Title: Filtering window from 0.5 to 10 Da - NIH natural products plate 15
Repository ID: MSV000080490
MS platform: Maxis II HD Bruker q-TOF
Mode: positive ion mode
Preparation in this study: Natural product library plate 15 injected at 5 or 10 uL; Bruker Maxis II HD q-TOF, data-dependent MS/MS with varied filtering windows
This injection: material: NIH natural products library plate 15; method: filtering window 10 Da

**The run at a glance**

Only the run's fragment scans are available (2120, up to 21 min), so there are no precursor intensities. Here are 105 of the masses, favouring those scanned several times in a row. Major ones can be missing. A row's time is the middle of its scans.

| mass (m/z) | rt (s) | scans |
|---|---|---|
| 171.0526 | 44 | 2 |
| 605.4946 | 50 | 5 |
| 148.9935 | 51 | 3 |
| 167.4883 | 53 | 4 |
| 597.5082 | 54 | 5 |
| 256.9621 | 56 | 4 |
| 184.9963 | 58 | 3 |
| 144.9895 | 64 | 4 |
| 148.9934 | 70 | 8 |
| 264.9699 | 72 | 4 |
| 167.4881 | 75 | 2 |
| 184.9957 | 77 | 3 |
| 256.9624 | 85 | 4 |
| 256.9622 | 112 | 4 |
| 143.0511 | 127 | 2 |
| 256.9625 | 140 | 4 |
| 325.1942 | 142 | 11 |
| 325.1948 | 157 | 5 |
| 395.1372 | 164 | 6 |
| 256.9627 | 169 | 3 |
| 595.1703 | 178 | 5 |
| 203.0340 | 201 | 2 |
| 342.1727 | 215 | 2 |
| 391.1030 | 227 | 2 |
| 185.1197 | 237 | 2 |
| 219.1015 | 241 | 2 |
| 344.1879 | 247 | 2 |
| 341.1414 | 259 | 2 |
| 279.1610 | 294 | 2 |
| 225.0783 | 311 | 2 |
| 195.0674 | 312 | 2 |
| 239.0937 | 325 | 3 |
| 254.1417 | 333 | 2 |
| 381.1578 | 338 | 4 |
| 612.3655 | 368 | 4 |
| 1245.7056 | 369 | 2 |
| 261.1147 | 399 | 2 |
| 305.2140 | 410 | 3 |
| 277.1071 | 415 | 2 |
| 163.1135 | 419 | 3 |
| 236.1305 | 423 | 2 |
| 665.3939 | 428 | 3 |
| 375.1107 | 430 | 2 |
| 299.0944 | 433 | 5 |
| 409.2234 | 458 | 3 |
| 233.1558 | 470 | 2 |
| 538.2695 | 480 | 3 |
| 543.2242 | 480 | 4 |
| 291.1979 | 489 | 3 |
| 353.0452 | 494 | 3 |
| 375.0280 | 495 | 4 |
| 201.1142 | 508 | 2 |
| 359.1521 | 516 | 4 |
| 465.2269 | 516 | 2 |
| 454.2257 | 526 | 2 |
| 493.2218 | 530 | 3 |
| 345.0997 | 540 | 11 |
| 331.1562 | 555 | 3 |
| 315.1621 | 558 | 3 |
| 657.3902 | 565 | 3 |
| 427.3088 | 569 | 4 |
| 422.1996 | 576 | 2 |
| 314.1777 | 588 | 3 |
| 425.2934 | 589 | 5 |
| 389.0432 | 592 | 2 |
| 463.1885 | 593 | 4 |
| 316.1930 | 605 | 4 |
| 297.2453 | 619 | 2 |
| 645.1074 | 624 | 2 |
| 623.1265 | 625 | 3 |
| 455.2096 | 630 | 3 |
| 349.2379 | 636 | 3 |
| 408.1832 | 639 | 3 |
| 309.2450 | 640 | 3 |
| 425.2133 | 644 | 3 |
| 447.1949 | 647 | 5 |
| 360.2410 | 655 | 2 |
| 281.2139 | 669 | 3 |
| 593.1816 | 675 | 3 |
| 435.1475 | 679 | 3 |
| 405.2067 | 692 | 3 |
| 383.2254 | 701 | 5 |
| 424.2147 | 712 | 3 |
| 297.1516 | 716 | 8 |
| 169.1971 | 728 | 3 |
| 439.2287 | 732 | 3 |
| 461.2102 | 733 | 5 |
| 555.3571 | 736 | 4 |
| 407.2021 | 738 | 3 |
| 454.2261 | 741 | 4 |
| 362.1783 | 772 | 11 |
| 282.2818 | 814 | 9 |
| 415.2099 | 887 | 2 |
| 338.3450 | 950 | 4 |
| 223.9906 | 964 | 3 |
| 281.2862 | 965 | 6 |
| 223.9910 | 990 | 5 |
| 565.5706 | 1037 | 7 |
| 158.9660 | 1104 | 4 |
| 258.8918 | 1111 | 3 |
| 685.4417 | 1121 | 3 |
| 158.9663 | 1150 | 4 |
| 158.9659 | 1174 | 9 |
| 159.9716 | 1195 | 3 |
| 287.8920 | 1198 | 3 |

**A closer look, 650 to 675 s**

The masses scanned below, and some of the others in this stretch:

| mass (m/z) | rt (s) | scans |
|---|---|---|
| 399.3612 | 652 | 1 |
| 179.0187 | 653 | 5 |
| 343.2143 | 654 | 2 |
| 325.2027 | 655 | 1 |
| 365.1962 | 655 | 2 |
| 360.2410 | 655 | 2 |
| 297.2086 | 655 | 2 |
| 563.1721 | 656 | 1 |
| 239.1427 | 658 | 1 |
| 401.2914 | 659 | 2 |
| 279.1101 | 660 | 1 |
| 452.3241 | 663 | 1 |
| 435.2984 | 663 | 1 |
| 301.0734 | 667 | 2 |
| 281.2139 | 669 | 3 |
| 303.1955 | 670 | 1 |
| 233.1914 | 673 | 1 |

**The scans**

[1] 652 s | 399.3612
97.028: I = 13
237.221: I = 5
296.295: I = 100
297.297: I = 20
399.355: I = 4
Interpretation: [M+H]+ of C23H46N2O3; probably pendecamaine, CCCCCCCCCCCCCCCC(=O)NCCC[N+](C)(C)CC(=O)[O-] or a near isomer. Class: Carboxylic acids and derivatives.
Peaks:
- 97.028: C5H5O2+
- 237.221: C16H29O+
- 296.295: C19H38NO+
- 399.355: C23H47N2O3+ (precursor)

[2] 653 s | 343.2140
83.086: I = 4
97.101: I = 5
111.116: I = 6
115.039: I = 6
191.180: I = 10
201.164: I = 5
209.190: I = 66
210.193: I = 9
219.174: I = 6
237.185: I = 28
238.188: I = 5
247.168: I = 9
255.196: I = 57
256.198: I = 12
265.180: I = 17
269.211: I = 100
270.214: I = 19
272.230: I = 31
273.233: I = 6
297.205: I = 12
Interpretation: C18H31O6+; most likely C18H30O6 as [M+H]+. No structure assigned.
Peaks:
- 83.086: C6H11+
- 97.101: C7H13+
- 111.116: C8H15+
- 115.039: C5H7O3+
- 191.180: C14H23+
- 201.164: C15H21+
- 209.190: C14H25O+
- 219.174: C15H23O+
- 237.185: C15H25O2+
- 247.168: C16H23O2+
- 255.196: C15H27O3+
- 265.180: C16H25O3+
- 269.211: C16H29O3+
Chance of each structure for C18H30O6 [M+H]+:
- 14% 2-(2-methoxycarbonyl-5-oxooxolan-2-yl)dodecanoic acid, CCCCCCCCCCC(C(=O)O)C1(C(=O)OC)CCC(=O)O1
- 7% CCCCCCCCCCC(C(=O)OC)C1(C(=O)O)CCC(=O)O1 (in silico)
- 6% 2-(1-carboxydodecyl)-5-oxooxolane-2-carboxylic acid, CCCCCCCCCCCC(C(=O)O)C1(C(=O)O)CCC(=O)O1
- 73% none of these

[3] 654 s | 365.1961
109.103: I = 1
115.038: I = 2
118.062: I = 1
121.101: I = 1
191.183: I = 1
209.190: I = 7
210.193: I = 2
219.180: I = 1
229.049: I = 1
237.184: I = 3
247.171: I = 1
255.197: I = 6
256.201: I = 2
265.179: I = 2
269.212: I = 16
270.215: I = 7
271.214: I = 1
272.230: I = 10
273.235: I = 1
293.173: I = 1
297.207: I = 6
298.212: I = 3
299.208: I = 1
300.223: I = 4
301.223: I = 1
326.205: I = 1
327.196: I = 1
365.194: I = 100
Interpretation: Appears at about the same time as scan 2, and the two masses fit one molecule, C18H30O6, as [M+H]+ there and [M+Na]+ here. That would make the ion C18H30NaO6+.
Peaks:
- 115.038: C5H7O3+
- 121.101: C9H13+
- 209.190: C14H25O+
- 237.184: C15H25O2+
- 255.197: C15H27O3+
- 269.212: C16H29O3+
- 293.173: C15H26NaO4+
- 297.207: C17H29O4+
- 365.194: C18H30NaO6+ (precursor)

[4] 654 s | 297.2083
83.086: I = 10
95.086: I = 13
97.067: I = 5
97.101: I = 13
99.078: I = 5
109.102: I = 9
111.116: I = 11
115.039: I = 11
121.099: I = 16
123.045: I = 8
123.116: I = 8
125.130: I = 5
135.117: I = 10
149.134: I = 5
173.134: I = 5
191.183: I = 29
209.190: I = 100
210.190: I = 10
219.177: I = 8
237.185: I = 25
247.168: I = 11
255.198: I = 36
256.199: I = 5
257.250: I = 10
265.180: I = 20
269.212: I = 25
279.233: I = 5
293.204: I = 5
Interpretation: Composition C17H29O4+; not identified further.
Peaks:
- 83.086: C6H11+
- 95.086: C7H11+
- 97.101: C7H13+
- 111.116: C8H15+
- 115.039: C5H7O3+
- 123.045: C7H7O2+
- 135.117: C10H15+
- 149.134: C11H17+
- 209.190: C14H25O+
- 237.185: C15H25O2+
- 265.180: C16H25O3+
- 269.212: C16H29O3+

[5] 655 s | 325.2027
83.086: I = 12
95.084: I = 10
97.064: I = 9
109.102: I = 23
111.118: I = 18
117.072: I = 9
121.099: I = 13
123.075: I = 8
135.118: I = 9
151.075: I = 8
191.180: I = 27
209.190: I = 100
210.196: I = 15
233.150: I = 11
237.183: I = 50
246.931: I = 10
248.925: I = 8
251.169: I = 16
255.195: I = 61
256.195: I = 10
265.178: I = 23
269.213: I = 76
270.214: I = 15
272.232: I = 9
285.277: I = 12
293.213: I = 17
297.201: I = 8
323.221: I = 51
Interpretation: Composition C18H29O5+; not identified further.

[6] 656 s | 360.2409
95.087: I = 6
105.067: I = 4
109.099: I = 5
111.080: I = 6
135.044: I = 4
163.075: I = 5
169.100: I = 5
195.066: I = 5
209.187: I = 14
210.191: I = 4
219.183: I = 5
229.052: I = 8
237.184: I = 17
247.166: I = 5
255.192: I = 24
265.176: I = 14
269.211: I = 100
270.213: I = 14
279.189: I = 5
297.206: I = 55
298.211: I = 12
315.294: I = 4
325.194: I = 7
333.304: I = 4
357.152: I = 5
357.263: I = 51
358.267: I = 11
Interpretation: Elutes with scan 2, and the two masses fit one molecule, C18H30O6, as [M+H]+ there and [M+NH4]+ here. The ion is then C18H34NO6+.

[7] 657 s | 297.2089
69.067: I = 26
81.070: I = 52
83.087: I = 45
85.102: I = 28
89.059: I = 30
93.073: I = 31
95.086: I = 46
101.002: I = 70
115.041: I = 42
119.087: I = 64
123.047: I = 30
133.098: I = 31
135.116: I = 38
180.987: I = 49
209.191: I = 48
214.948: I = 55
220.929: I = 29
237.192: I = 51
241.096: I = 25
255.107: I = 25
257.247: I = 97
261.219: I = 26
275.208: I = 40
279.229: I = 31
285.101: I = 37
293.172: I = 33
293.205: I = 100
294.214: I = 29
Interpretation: Composition C17H29O4+; not identified further. A better scan would help confirm this. Much of the strong signal is not assigned to this ion.

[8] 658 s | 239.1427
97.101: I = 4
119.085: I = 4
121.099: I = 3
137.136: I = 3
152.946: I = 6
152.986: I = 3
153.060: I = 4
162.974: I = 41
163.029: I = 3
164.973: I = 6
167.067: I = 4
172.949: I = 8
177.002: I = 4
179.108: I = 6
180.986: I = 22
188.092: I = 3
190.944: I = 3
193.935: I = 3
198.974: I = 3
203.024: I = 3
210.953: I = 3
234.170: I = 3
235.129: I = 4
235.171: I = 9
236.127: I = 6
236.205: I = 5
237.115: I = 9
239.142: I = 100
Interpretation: Unknown.

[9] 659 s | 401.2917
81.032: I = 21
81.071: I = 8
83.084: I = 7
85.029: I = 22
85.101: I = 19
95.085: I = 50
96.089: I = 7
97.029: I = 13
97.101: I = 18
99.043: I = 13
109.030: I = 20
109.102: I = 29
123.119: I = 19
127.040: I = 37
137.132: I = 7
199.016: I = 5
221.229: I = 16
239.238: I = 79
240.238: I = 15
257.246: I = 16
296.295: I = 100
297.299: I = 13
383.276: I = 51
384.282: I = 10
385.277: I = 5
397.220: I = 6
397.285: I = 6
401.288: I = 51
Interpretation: Neutral losses: C6H10O5 to 239.238. Small ions: 137.132 C10H17+, 127.040 C6H7O3+, 109.102 C8H13+, 97.101 C7H13+, 97.029 C5H5O2+, 95.085 C7H11+, 85.101 C6H13+, 85.029 C4H5O2+.

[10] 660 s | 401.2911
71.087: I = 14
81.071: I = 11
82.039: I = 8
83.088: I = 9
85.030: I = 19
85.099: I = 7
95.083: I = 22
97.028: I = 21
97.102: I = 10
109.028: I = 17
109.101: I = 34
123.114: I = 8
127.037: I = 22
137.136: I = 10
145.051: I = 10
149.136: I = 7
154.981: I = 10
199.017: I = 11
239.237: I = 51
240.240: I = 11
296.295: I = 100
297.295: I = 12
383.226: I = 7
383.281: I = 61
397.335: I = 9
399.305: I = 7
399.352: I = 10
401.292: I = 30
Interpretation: Tentative composition C22H41O6+. A better scan would help confirm this.

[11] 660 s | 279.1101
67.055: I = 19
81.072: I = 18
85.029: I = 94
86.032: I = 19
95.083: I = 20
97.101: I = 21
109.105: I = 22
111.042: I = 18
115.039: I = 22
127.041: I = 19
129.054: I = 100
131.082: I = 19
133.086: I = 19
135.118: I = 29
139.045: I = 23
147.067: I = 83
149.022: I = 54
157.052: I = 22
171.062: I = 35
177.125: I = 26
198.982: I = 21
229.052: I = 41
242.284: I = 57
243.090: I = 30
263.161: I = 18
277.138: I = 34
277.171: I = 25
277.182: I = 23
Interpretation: Neutral losses: C5H8O4 to 147.067. Small ions: 131.082 C5H11N2O2+, 115.039 C5H7O3+, 97.101 C7H13+, 85.029 C4H5O2+, 67.055 C5H7+.

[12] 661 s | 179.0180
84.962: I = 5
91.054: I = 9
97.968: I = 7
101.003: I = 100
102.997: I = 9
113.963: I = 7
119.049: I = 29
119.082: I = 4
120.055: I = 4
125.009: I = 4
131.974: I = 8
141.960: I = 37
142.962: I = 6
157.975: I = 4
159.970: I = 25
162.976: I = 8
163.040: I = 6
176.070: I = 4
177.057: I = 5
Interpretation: Composition C4H12NaO2S2+; not identified further. A better scan would help confirm this.
Peaks:
- 101.003: C2H6NaOS+
- 125.009: C3H9OS2+

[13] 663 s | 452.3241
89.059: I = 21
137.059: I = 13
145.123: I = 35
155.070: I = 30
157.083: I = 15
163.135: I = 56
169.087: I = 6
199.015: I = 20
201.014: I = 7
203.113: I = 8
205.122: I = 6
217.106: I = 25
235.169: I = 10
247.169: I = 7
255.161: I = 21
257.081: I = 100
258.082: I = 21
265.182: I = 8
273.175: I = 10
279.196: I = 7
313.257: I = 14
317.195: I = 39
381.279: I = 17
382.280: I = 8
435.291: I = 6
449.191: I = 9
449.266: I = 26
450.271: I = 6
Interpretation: Tentative composition C22H46NO8+. A better scan would help confirm this. Much of the strong signal is not assigned to this ion.

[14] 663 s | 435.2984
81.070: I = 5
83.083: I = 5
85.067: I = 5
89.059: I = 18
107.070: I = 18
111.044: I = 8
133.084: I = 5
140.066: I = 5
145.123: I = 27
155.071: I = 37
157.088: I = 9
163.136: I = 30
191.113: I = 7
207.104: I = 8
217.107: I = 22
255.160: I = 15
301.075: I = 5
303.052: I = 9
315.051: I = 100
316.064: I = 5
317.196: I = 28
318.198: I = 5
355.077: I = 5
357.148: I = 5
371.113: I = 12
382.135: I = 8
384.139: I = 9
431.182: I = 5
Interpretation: Composition C22H43O8+; not identified further. Much of the strong signal is not assigned to this ion.

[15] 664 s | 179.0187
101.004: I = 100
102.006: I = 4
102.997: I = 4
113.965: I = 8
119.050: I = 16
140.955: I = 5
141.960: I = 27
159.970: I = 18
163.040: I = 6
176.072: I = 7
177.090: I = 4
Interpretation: Composition C4H12NaO2S2+; not identified further. A better scan would help confirm this.
Peaks:
- 101.004: C2H6NaOS+

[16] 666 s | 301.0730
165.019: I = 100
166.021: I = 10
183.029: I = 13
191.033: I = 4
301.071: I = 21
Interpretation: Tentative composition C16H13O6+. A better scan would help confirm this.
Peaks:
- 165.019: C8H5O4+
- 183.029: C8H7O5+
- 301.071: C16H13O6+ (precursor)

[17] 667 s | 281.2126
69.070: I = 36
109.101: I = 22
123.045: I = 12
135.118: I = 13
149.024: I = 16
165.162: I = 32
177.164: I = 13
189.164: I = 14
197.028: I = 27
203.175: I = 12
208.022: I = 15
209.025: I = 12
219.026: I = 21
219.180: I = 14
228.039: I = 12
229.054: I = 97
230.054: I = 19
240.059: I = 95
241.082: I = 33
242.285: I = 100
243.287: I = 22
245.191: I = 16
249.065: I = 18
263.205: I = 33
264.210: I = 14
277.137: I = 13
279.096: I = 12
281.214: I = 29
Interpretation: Tentative composition C17H29O3+. Much of the strong signal is not assigned to this ion.

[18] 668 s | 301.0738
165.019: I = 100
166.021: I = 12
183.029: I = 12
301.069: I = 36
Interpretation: Tentative composition C16H13O6+. A better scan would help confirm this.
Peaks:
- 165.019: C8H5O4+
- 183.029: C8H7O5+
- 301.069: C16H13O6+ (precursor)

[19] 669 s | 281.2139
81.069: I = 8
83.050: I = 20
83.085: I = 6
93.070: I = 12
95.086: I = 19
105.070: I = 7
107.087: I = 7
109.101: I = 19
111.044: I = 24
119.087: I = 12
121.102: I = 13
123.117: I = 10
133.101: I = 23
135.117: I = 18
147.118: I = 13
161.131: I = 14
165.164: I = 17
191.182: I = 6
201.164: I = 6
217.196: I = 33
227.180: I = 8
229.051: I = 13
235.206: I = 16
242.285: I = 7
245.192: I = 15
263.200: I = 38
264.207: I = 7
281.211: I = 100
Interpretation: Composition C17H29O3+; not identified further.
Peaks:
- 83.050: C5H7O+
- 83.085: C6H11+
- 93.070: C7H9+
- 95.086: C7H11+
- 105.070: C8H9+
- 109.101: C8H13+
- 111.044: C6H7O2+
- 119.087: C9H11+
- 121.102: C9H13+
- 123.117: C9H15+
- 133.101: C10H13+
- 135.117: C10H15+
- 147.118: C11H15+
- 165.164: C12H21+
- 201.164: C15H21+
- 217.196: C16H25+
- 227.180: C17H23+
- 235.206: C16H27O+
- 281.211: C17H29O3+ (precursor)

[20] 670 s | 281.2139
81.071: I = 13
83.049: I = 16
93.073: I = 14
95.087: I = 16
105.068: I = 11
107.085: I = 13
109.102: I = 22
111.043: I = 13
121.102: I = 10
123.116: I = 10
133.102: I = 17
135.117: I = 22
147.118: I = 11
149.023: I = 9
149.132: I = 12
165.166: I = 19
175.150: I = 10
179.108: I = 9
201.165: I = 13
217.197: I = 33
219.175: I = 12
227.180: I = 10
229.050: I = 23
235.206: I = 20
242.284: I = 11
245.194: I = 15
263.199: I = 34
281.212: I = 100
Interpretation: Tentative composition C17H29O3+. A better scan would help confirm this.

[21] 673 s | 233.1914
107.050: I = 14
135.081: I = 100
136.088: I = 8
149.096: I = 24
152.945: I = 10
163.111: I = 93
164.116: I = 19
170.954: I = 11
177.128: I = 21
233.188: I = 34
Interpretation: Composition C16H25O+; not identified further.
Peaks:
- 107.050: C7H7O+
- 135.081: C9H11O+
- 149.096: C10H13O+
- 163.111: C11H15O+
- 177.128: C12H17O+
- 233.188: C16H25O+ (precursor)

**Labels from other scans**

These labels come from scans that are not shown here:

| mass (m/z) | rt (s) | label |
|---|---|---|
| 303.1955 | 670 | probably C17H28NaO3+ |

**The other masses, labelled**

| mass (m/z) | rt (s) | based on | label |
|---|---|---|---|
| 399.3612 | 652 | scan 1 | likely pendecamaine or an isomer, C23H46N2O3 [M+H]+, usually a lab contaminant |
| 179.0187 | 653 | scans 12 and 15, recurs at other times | probably C4H12NaO2S2+ (perhaps background, or a peak's tail) |
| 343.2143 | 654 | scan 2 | probably C18H30O6 [M+H]+ |
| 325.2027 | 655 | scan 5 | probably C18H29O5+ |
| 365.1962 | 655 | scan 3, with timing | probably [M+Na]+ of the molecule that gives 343.2143 (C18H30O6) |
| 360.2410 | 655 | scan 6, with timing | probably [M+NH4]+ of the molecule that gives 343.2143 (C18H30O6) |
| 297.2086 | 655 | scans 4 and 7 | C17H29O4+ |
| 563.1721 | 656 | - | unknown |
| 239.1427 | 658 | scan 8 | unknown |
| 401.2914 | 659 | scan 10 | tentatively C22H41O6+ |
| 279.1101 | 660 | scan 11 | unknown |
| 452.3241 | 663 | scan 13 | tentatively C22H46NO8+ (the spectrum may be mixed) |
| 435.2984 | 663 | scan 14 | probably C22H43O8+ (the spectrum may be mixed) |
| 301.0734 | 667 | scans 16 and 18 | tentatively C16H13O6+ |
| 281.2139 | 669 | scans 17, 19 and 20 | tentatively C17H29O3+ (the spectrum may be mixed) |
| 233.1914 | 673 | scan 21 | C16H25O+ |

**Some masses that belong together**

- At 654 s, 3 masses probably come from one molecule, C18H30O6: 343.2143 [M+H]+, 365.1962 [M+Na]+ and 360.2410 [M+NH4]+.